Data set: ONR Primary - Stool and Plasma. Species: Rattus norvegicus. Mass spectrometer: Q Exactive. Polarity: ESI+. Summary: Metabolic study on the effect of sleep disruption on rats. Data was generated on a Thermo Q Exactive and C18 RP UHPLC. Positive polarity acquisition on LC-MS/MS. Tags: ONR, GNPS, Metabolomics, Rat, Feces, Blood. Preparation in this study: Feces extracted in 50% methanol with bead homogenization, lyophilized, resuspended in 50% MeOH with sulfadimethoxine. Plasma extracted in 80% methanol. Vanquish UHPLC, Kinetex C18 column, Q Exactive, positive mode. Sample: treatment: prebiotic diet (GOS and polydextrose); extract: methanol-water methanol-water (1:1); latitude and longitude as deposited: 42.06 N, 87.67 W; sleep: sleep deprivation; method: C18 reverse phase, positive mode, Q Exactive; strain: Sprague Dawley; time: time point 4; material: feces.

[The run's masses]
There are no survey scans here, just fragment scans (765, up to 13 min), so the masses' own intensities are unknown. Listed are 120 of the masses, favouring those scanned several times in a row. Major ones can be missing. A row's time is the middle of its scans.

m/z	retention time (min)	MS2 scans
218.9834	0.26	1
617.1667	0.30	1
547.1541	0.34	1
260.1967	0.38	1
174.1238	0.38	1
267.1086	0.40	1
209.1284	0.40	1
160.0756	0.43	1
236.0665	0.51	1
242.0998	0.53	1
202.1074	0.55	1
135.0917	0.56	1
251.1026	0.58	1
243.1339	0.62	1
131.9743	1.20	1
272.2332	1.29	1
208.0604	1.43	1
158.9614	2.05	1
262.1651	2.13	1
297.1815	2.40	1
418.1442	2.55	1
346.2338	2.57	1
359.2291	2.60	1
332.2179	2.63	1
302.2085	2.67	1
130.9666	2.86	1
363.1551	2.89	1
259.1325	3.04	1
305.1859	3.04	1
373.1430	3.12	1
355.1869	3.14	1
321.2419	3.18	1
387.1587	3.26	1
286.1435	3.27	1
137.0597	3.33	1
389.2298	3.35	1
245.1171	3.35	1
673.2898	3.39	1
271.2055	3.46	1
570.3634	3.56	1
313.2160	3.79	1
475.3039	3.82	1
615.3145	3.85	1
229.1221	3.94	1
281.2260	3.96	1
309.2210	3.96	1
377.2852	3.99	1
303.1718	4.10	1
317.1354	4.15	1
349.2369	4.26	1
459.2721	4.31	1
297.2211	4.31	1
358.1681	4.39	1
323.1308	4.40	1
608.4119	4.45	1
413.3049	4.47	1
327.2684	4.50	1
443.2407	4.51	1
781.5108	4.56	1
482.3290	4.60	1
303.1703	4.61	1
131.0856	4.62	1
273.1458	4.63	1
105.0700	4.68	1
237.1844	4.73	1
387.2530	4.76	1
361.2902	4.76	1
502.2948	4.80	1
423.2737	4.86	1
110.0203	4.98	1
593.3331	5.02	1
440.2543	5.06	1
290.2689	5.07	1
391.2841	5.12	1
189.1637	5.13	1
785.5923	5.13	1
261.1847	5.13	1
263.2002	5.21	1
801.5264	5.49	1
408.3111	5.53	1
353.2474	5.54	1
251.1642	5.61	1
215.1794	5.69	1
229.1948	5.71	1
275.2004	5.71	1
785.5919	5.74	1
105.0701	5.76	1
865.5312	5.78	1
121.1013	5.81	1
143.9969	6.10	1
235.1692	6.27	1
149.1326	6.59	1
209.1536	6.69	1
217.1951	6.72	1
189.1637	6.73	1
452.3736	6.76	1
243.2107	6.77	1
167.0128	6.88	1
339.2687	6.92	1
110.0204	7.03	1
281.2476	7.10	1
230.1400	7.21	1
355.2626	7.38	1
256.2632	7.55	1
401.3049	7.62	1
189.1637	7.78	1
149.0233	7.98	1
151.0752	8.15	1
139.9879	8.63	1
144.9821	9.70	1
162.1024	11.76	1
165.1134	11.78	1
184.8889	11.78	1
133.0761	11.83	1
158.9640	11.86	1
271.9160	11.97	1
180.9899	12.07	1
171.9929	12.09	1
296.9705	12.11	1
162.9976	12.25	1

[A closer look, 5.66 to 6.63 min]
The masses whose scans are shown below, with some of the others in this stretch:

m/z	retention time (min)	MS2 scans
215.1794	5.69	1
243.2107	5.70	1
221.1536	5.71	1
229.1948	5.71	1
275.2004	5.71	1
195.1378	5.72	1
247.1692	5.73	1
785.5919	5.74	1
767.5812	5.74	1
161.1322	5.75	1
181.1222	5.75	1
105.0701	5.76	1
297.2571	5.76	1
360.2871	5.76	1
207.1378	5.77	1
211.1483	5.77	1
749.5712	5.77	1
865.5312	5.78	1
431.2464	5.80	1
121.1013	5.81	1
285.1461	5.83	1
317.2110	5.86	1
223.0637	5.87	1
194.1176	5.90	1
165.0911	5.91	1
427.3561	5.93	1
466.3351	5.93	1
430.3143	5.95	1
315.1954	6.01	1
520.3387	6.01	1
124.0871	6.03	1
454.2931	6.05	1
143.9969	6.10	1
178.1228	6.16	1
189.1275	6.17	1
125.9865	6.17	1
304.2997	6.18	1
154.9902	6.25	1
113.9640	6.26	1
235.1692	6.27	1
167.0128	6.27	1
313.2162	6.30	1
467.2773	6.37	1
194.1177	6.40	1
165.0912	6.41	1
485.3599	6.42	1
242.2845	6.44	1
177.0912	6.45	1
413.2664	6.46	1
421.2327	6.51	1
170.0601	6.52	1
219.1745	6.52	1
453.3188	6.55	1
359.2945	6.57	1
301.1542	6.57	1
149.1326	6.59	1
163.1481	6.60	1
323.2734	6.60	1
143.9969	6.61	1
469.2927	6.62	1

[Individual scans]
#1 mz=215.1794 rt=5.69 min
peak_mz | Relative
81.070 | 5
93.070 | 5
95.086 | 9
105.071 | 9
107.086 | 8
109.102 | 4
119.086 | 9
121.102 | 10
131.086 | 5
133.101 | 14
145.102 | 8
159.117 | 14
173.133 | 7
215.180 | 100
The ion is C16H23+.
Peaks:
- 81.070 C6H9+
- 93.070 C7H9+
- 95.086 C7H11+
- 105.071 C8H9+
- 107.086 C8H11+
- 109.102 C8H13+
- 119.086 C9H11+
- 121.102 C9H13+
- 131.086 C10H11+
- 133.101 C10H13+
- 145.102 C11H13+
- 159.117 C12H15+
- 173.133 C13H17+
- 215.180 C16H23+ (precursor)

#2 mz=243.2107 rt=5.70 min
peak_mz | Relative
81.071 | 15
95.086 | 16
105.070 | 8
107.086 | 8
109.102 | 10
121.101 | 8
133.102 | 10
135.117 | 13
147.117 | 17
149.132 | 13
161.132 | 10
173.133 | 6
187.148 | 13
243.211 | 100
The ion is C18H27+.
Peaks:
- 81.071 C6H9+
- 95.086 C7H11+
- 105.070 C8H9+
- 107.086 C8H11+
- 109.102 C8H13+
- 121.101 C9H13+
- 133.102 C10H13+
- 135.117 C10H15+
- 147.117 C11H15+
- 149.132 C11H17+
- 161.132 C12H17+
- 173.133 C13H17+
- 187.148 C14H19+
- 243.211 C18H27+ (precursor)

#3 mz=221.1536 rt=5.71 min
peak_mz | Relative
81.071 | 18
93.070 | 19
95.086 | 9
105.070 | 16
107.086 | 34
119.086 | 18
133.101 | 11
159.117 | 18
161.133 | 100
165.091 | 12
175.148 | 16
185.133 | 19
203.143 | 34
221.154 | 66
C14H21O2+; most likely C14H20O2 as [M+H]+. No structure assigned.
Peaks:
- 81.071 C6H9+
- 93.070 C7H9+
- 95.086 C7H11+
- 105.070 C8H9+
- 107.086 C8H11+
- 119.086 C9H11+
- 133.101 C10H13+
- 159.117 C12H15+
- 161.133 C12H17+
- 165.091 C10H13O2+
- 175.148 C13H19+
- 185.133 C14H17+
- 203.143 C14H19O+
- 221.154 C14H21O2+ (precursor)

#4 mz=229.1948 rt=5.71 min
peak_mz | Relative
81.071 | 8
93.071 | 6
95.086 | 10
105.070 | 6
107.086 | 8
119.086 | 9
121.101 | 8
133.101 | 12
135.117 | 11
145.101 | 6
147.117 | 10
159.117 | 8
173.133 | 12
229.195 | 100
The ion is C17H25+.
Peaks:
- 81.071 C6H9+
- 93.071 C7H9+
- 95.086 C7H11+
- 105.070 C8H9+
- 107.086 C8H11+
- 119.086 C9H11+
- 121.101 C9H13+
- 133.101 C10H13+
- 135.117 C10H15+
- 145.101 C11H13+
- 147.117 C11H15+
- 159.117 C12H15+
- 173.133 C13H17+
- 229.195 C17H25+ (precursor)

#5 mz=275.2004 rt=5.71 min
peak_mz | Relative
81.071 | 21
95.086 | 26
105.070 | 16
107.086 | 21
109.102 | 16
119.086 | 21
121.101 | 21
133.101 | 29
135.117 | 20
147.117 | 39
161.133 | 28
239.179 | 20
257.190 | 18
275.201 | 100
The ion is C18H27O2+. Likely class: Fatty Acyls.
Peaks:
- 81.071 C6H9+
- 95.086 C7H11+
- 105.070 C8H9+
- 107.086 C8H11+
- 109.102 C8H13+
- 119.086 C9H11+
- 121.101 C9H13+
- 133.101 C10H13+
- 135.117 C10H15+
- 147.117 C11H15+
- 161.133 C12H17+
- 239.179 C18H23+
- 257.190 C18H25O+
- 275.201 C18H27O2+ (precursor)

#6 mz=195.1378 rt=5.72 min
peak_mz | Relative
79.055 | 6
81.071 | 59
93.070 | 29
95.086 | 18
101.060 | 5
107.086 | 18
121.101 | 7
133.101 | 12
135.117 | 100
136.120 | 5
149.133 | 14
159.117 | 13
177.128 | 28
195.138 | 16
The ion is C12H19O2+.
Peaks:
- 79.055 C6H7+
- 81.071 C6H9+
- 93.070 C7H9+
- 95.086 C7H11+
- 101.060 C5H9O2+
- 107.086 C8H11+
- 121.101 C9H13+
- 133.101 C10H13+
- 135.117 C10H15+
- 149.133 C11H17+
- 159.117 C12H15+
- 177.128 C12H17O+
- 195.138 C12H19O2+ (precursor)

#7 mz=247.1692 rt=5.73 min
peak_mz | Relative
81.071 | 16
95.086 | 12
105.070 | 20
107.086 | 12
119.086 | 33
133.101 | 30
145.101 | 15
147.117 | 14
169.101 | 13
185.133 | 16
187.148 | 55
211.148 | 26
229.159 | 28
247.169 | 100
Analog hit: 7-methylidene-10-oxo-4-propan-2-ylundec-5-enoic acid | C=C(C=CC(CCC(=O)O)C(C)C)CCC(C)=O | [M+H-H2O]+ | delta +12.0000 | +C. Ion formula C16H23O2+. Treat the relationship as a lead only.
Peaks:
- 81.071 C6H9+
- 95.086 C7H11+
- 105.070 C8H9+
- 107.086 C8H11+
- 119.086 C9H11+
- 133.101 C10H13+
- 145.101 C11H13+
- 147.117 C11H15+
- 169.101 C13H13+
- 185.133 C14H17+
- 187.148 C14H19+
- 211.148 C16H19+
- 229.159 C16H21O+
- 247.169 C16H23O2+ (precursor)

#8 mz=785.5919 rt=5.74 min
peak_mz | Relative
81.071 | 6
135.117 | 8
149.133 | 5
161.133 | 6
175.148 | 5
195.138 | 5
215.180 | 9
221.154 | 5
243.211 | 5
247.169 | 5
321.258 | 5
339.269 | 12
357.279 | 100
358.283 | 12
The ion is C48H81O8+. Likely class: Steroids and steroid derivatives.
Peaks:
- 81.071 C6H9+
- 135.117 C10H15+
- 149.133 C11H17+
- 161.133 C12H17+
- 175.148 C13H19+
- 195.138 C12H19O2+
- 215.180 C16H23+
- 221.154 C14H21O2+
- 243.211 C18H27+
- 247.169 C16H23O2+
- 321.258 C24H33+
- 339.269 C24H35O+
- 357.279 C24H37O2+

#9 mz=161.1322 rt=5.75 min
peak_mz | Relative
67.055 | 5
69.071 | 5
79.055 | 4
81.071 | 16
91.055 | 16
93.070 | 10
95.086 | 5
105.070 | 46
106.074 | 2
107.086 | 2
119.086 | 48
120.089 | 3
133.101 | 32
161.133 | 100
The ion is C12H17+.
Peaks:
- 67.055 C5H7+
- 69.071 C5H9+
- 79.055 C6H7+
- 81.071 C6H9+
- 91.055 C7H7+
- 93.070 C7H9+
- 95.086 C7H11+
- 105.070 C8H9+
- 107.086 C8H11+
- 119.086 C9H11+
- 133.101 C10H13+
- 161.133 C12H17+ (precursor)

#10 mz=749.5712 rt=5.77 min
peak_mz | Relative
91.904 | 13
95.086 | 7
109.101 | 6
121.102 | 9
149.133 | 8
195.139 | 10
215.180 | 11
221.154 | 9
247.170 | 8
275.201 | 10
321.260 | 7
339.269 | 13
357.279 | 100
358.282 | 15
Ion formula probably C48H77O6+.
Peaks:
- 95.086 C7H11+
- 109.101 C8H13+
- 121.102 C9H13+
- 149.133 C11H17+
- 195.139 C12H19O2+
- 215.180 C16H23+
- 221.154 C14H21O2+
- 247.170 C16H23O2+
- 275.201 C18H27O2+
- 339.269 C24H35O+
- 357.279 C24H37O2+

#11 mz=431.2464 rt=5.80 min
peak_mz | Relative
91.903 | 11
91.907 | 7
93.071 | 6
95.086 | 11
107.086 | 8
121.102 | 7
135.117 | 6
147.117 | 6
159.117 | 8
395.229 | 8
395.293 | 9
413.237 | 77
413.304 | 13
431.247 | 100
Precursor loses H2O to 413.237. Candidate ion formulas, none certain: C22H39O6S+ 0.70; C25H36ClN2O2+ 0.23. If right, neutral C22H38O6S, [M+H]+. Assuming C22H39O6S+: assigned ions: 413.237 C22H37O5S+, 159.117 C12H15+, 147.117 C11H15+, 135.117 C10H15+, 121.102 C9H13+, 107.086 C8H11+, 95.086 C7H11+, 93.071 C7H9+.

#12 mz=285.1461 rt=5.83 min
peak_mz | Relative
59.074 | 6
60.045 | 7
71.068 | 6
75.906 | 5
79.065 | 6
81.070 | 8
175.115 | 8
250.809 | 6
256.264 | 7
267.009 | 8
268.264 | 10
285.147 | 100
Ion formula probably C16H22NaO3+. A better scan would help confirm this.

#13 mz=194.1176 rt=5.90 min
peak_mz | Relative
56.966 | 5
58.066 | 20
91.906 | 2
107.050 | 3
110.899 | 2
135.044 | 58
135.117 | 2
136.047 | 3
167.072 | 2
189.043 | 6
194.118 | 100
Tentatively (4-carboxyphenyl)methyl-trimethylazanium, C[N+](C)(C)Cc1ccc(C(=O)O)cc1 (C11H16NO2, [M]+).
Peaks:
- 58.066 C3H8N+
- 107.050 C7H7O+
- 135.044 C8H7O2+
- 194.118 C11H16NO2+ (precursor)
Chance of each structure for C11H16NO2 [M]+:
- (4-carboxyphenyl)methyl-trimethylazanium, C[N+](C)(C)Cc1ccc(C(=O)O)cc1 56%
- (3-carboxyphenyl)methyl-trimethylazanium, C[N+](C)(C)Cc1cccc(C(=O)O)c1 6%
- not listed 38%

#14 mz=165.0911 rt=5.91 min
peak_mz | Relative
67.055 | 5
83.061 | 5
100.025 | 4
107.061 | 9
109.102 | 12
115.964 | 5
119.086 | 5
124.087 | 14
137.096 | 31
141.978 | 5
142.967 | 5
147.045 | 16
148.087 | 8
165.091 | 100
The ion is C10H13O2+.

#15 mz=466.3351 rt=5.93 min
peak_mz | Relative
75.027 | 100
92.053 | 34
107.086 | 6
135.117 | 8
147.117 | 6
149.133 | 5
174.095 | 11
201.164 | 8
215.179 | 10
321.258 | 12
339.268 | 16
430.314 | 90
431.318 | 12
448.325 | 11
C27H48NO3S+; most likely C27H47NO3S as [M+H]+. No structure assigned. Likely class: Steroids and steroid derivatives.
Peaks:
- 75.027 C3H7S+
- 92.053 C3H10NS+
- 107.086 C8H11+
- 135.117 C10H15+
- 147.117 C11H15+
- 149.133 C11H17+
- 174.095 C8H16NOS+
- 201.164 C15H21+
- 215.179 C16H23+
- 321.258 C24H33+
- 339.268 C24H35O+
- 430.314 C27H44NOS+
- 448.325 C27H46NO2S+
Chance of each structure for C27H47NO3S [M+H]+:
- CSCCNC(=O)CCC(C)C1CCC2C3CCC4CC(O)CCC4(C)C3CC(O)C12C 16%
- CSCCNC(=O)CCC(C)C1CCC2C3C(O)CC4CC(O)CCC4(C)C3CCC12C 11%
- CSCCNC(=O)CCC(C)C1CCC2C3CC(O)C4CC(O)CCC4(C)C3CCC12C (in silico) 3%
- not listed 70%

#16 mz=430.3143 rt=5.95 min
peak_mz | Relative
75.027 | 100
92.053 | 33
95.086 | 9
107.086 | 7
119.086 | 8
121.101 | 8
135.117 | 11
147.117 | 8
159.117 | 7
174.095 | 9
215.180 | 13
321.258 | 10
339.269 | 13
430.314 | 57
Elutes with scan 15, and the two masses fit one molecule, C27H47NO3S, as [M+H]+ there and [M+H-2H2O]+ here. The ion is then C27H44NOS+.
Peaks:
- 75.027 C3H7S+
- 92.053 C3H10NS+
- 95.086 C7H11+
- 107.086 C8H11+
- 119.086 C9H11+
- 121.101 C9H13+
- 135.117 C10H15+
- 147.117 C11H15+
- 159.117 C12H15+
- 174.095 C8H16NOS+
- 215.180 C16H23+
- 321.258 C24H33+
- 339.269 C24H35O+
- 430.314 C27H44NOS+ (precursor)
Chance of each structure for C27H47NO3S [M+H-2H2O]+:
- CSCCNC(=O)CCC(C)C1CCC2C3C(O)CC4CC(O)CCC4(C)C3CCC12C 24%
- CSCCNC(=O)CCC(C)C1CCC2C3CC(O)C4CC(O)CCC4(C)C3CCC12C (in silico) 11%
- CSCCNC(=O)CCC(C)C1CCC2C3CCC4CC(O)CCC4(C)C3CC(O)C12C 4%
- not listed 61%

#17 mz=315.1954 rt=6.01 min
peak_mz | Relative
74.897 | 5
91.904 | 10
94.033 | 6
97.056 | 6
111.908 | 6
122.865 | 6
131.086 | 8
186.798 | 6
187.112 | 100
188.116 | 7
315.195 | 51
[M+H]+ of C20H26O3; a weak lead is CC(C)c1ccc2c(c1)C(=O)CC1C(C)(C(=O)O)CCCC21C or something close to it.
Peaks:
- 131.086 C10H11+
- 187.112 C13H15O+
- 315.195 C20H27O3+ (precursor)
Chance of each structure for C20H26O3 [M+H]+:
- CC(C)c1ccc2c(c1)C(=O)CC1C(C)(C(=O)O)CCCC21C 44%
- not listed 56%

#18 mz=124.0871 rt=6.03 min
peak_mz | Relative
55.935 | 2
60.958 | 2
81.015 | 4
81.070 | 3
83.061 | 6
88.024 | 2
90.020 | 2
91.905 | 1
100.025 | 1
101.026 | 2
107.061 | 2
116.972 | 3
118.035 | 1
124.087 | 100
The ion is C6H10N3+.

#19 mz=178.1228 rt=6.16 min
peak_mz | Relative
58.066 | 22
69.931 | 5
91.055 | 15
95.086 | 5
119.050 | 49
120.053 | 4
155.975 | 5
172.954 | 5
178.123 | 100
C11H16NO+; most likely C11H16NO as [M]+. No structure assigned. A better scan would help confirm this.
Peaks:
- 58.066 C3H8N+
- 91.055 C7H7+
- 95.086 C7H11+
- 119.050 C8H7O+
- 178.123 C11H16NO+ (precursor)
Chance of each structure for C11H16NO [M]+:
- (2-formylphenyl)methyl-trimethylazanium, C[N+](C)(C)Cc1ccccc1C=O 31%
- trimethyl(phenacyl)azanium, C[N+](C)(C)CC(=O)c1ccccc1 12%
- (3-formylphenyl)methyl-trimethylazanium, C[N+](C)(C)Cc1cccc(C=O)c1 11%
- (4-formylphenyl)methyl-trimethylazanium, C[N+](C)(C)Cc1ccc(C=O)cc1 9%
- not listed 37%

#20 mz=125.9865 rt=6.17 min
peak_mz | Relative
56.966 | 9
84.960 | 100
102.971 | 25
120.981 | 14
Reads as calcium adduct ion (CaC3H4NO2+).

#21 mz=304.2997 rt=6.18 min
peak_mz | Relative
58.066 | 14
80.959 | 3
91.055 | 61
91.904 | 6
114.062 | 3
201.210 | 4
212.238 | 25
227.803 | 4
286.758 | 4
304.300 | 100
The ion is C21H38N+. Likely class: Benzene and substituted derivatives. A better scan would help confirm this.
Peaks:
- 58.066 C3H8N+
- 91.055 C7H7+
- 212.238 C14H30N+
- 304.300 C21H38N+ (precursor)

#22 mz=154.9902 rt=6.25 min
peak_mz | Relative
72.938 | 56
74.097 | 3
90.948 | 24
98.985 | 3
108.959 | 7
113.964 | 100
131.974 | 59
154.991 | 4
Reads as inorganic or metal-containing ion.

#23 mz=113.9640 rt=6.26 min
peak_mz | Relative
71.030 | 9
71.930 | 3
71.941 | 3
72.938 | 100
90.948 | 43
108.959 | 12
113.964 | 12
Reads as iron adduct ion (FeC2H4NO+).

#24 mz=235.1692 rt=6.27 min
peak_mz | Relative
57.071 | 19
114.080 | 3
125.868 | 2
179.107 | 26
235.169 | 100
C15H23O2+; most likely C15H22O2 as [M+H]+. No structure assigned.
Peaks:
- 57.071 C4H9+
- 179.107 C11H15O2+
- 235.169 C15H23O2+ (precursor)
Chance of each structure for C15H22O2 [M+H]+:
- 3,5-Ditert-butyl-4-hydroxybenzaldehyde, CC(C)(C)c1cc(C=O)cc(C(C)(C)C)c1O 37%
- 3,5-Di-tert-butylsalicylaldehyde, CC(C)(C)c1cc(C=O)c(O)c(C(C)(C)C)c1 8%
- 1-(4-butoxyphenyl)pentan-1-one, CCCCOc1ccc(C(=O)CCCC)cc1 5%
- not listed 50%

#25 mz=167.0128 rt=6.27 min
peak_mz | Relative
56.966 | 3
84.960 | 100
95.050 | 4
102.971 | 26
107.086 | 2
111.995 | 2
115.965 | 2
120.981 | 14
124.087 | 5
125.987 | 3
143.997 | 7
Reads as inorganic or metal-containing ion.

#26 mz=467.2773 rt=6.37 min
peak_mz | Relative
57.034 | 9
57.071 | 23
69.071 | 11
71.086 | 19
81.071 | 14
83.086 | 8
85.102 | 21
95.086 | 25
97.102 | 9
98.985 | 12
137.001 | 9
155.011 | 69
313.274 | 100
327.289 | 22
Ion formula probably C22H44O8P+.
Peaks:
- 57.034 C3H5O+
- 57.071 C4H9+
- 69.071 C5H9+
- 71.086 C5H11+
- 81.071 C6H9+
- 83.086 C6H11+
- 85.102 C6H13+
- 95.086 C7H11+
- 97.102 C7H13+
- 98.985 H4O4P+
- 155.011 C3H8O5P+
- 313.274 C19H37O3+
- 327.289 C20H39O3+

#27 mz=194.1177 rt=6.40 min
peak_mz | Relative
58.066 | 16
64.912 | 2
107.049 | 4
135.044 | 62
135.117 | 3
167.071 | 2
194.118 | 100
Tentatively (4-carboxyphenyl)methyl-trimethylazanium, C[N+](C)(C)Cc1ccc(C(=O)O)cc1 (C11H16NO2, [M]+).
Peaks:
- 58.066 C3H8N+
- 107.049 C7H7O+
- 135.044 C8H7O2+
- 135.117 C10H15+
- 194.118 C11H16NO2+ (precursor)
Chance of each structure for C11H16NO2 [M]+:
- (4-carboxyphenyl)methyl-trimethylazanium, C[N+](C)(C)Cc1ccc(C(=O)O)cc1 58%
- (3-carboxyphenyl)methyl-trimethylazanium, C[N+](C)(C)Cc1cccc(C(=O)O)c1 6%
- not listed 36%

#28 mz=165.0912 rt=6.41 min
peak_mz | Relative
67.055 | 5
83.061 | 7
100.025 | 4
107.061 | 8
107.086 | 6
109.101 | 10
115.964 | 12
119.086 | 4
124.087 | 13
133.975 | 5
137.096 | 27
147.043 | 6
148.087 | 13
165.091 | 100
C10H13O2+; most likely C10H12O2 as [M+H]+. No structure assigned.

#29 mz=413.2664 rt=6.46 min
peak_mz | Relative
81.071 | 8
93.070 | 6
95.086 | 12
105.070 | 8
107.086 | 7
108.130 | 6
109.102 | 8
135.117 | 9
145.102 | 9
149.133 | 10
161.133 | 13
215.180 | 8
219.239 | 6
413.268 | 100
C24H38NaO4+; most likely C24H38O4 as [M+Na]+. No structure assigned.
Peaks:
- 81.071 C6H9+
- 93.070 C7H9+
- 95.086 C7H11+
- 105.070 C8H9+
- 107.086 C8H11+
- 109.102 C8H13+
- 135.117 C10H15+
- 145.102 C11H13+
- 149.133 C11H17+
- 161.133 C12H17+
- 215.180 C16H23+
- 413.268 C24H38NaO4+ (precursor)

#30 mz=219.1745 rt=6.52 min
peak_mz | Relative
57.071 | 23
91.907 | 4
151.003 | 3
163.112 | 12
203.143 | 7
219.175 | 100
C15H23O+; most likely C15H22O as [M+H]+. No structure assigned. A better scan would help confirm this.
Peaks:
- 57.071 C4H9+
- 163.112 C11H15O+
- 203.143 C14H19O+
- 219.175 C15H23O+ (precursor)
Chance of each structure:
- 3,5-Di-tert-butylbenzaldehyde, CC(C)(C)c1cc(C=O)cc(C(C)(C)C)c1 as [M+H]+ 31%
- 3,5-Di-tert-butyl-4-hydroxybenzyl alcohol, CC(C)(C)c1cc(CO)cc(C(C)(C)C)c1O as [M+H-H2O]+ 7%
- not listed 62%

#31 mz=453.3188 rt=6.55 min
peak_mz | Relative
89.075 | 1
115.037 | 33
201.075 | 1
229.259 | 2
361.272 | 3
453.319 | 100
Ion formula probably C24H46NaO6+.
Peaks:
- 115.037 C3H8NaO3+
- 361.272 C21H38NaO3+
- 453.319 C24H46NaO6+ (precursor)
Chance of each structure for C24H46O6 [M+Na]+:
- Sorbitan stearate, CCCCCCCCCCCCCCCCCC(=O)OCC(O)C1OCC(O)C1O 34%
- not listed 66%

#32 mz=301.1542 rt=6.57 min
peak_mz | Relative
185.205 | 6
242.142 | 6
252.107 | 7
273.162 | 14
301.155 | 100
C17H21N2O3+; most likely C17H20N2O3 as [M+H]+. No structure assigned.

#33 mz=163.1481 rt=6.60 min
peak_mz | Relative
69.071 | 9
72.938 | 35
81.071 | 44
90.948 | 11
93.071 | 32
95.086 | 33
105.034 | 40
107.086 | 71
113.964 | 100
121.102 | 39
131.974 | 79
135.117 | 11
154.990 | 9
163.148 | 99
The ion is C12H19+. A better scan would help confirm this.

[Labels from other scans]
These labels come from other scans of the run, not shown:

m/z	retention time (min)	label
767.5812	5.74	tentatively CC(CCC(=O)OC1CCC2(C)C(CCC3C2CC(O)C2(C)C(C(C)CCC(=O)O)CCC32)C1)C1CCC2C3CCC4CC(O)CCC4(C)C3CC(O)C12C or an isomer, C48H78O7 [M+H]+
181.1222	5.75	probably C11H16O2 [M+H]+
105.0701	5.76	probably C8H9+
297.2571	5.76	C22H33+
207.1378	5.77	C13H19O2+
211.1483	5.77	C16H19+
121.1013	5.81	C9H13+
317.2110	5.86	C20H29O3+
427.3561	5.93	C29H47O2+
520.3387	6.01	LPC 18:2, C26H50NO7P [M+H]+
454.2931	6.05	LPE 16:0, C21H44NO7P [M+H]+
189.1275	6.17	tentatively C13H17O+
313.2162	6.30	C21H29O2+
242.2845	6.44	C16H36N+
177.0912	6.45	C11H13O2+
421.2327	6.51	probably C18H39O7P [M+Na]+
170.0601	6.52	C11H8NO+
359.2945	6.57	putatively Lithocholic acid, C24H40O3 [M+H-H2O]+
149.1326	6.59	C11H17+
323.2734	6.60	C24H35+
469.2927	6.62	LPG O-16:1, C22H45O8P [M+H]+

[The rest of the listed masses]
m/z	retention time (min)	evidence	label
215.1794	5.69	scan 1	C16H23+
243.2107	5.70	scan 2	C18H27+
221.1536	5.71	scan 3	probably C14H20O2 [M+H]+
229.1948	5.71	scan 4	C17H25+
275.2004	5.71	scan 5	C18H27O2+
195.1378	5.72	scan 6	C12H19O2+
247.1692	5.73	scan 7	C16H23O2+
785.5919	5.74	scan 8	C48H81O8+
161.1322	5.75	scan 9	C12H17+
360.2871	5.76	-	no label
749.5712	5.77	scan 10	tentatively C48H77O6+
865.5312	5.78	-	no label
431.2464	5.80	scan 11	no label
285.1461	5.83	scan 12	tentatively C16H22NaO3+
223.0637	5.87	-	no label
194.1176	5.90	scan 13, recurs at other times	tentatively (4-carboxyphenyl)methyl-trimethylazanium, C11H16NO2 [M]+, usually a lab contaminant (perhaps background, or a peak's tail)
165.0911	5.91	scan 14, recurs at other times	probably C10H13O2+ (perhaps background, or a peak's tail)
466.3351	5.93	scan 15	probably C27H47NO3S [M+H]+
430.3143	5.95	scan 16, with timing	probably [M+H-2H2O]+ of the molecule that gives 466.3351 (C27H47NO3S)
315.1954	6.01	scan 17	tentatively CC(C)c1ccc2c(c1)C(=O)CC1C(C)(C(=O)O)CCCC21C or an isomer, C20H26O3 [M+H]+
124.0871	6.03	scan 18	probably C6H10N3+
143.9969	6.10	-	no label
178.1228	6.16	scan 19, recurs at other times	probably C11H16NO [M]+ (perhaps background, or a peak's tail)
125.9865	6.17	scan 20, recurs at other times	probably a calcium adduct ion (perhaps background, or a peak's tail)
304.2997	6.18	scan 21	probably C21H38N+
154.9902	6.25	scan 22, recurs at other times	probably an inorganic or metal-containing ion (perhaps background, or a peak's tail)
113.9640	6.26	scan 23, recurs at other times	probably an iron adduct ion (perhaps background, or a peak's tail)
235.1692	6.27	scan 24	probably C15H22O2 [M+H]+
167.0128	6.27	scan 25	probably an inorganic or metal-containing ion
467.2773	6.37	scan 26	tentatively C22H44O8P+
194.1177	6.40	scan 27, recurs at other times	tentatively (4-carboxyphenyl)methyl-trimethylazanium, C11H16NO2 [M]+, usually a lab contaminant (perhaps background, or a peak's tail)
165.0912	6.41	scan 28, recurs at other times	probably C10H12O2 [M+H]+ (perhaps background, or a peak's tail)
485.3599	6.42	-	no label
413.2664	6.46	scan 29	probably C24H38O4 [M+Na]+
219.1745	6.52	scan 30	probably C15H22O [M+H]+
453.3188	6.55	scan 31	tentatively C24H46NaO6+
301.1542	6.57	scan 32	probably C17H20N2O3 [M+H]+
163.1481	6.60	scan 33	probably C12H19+
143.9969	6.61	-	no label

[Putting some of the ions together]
- At 5.93 min, 2 masses probably come from one molecule, C27H47NO3S: 466.3351 [M+H]+ and 430.3143 [M+H-2H2O]+.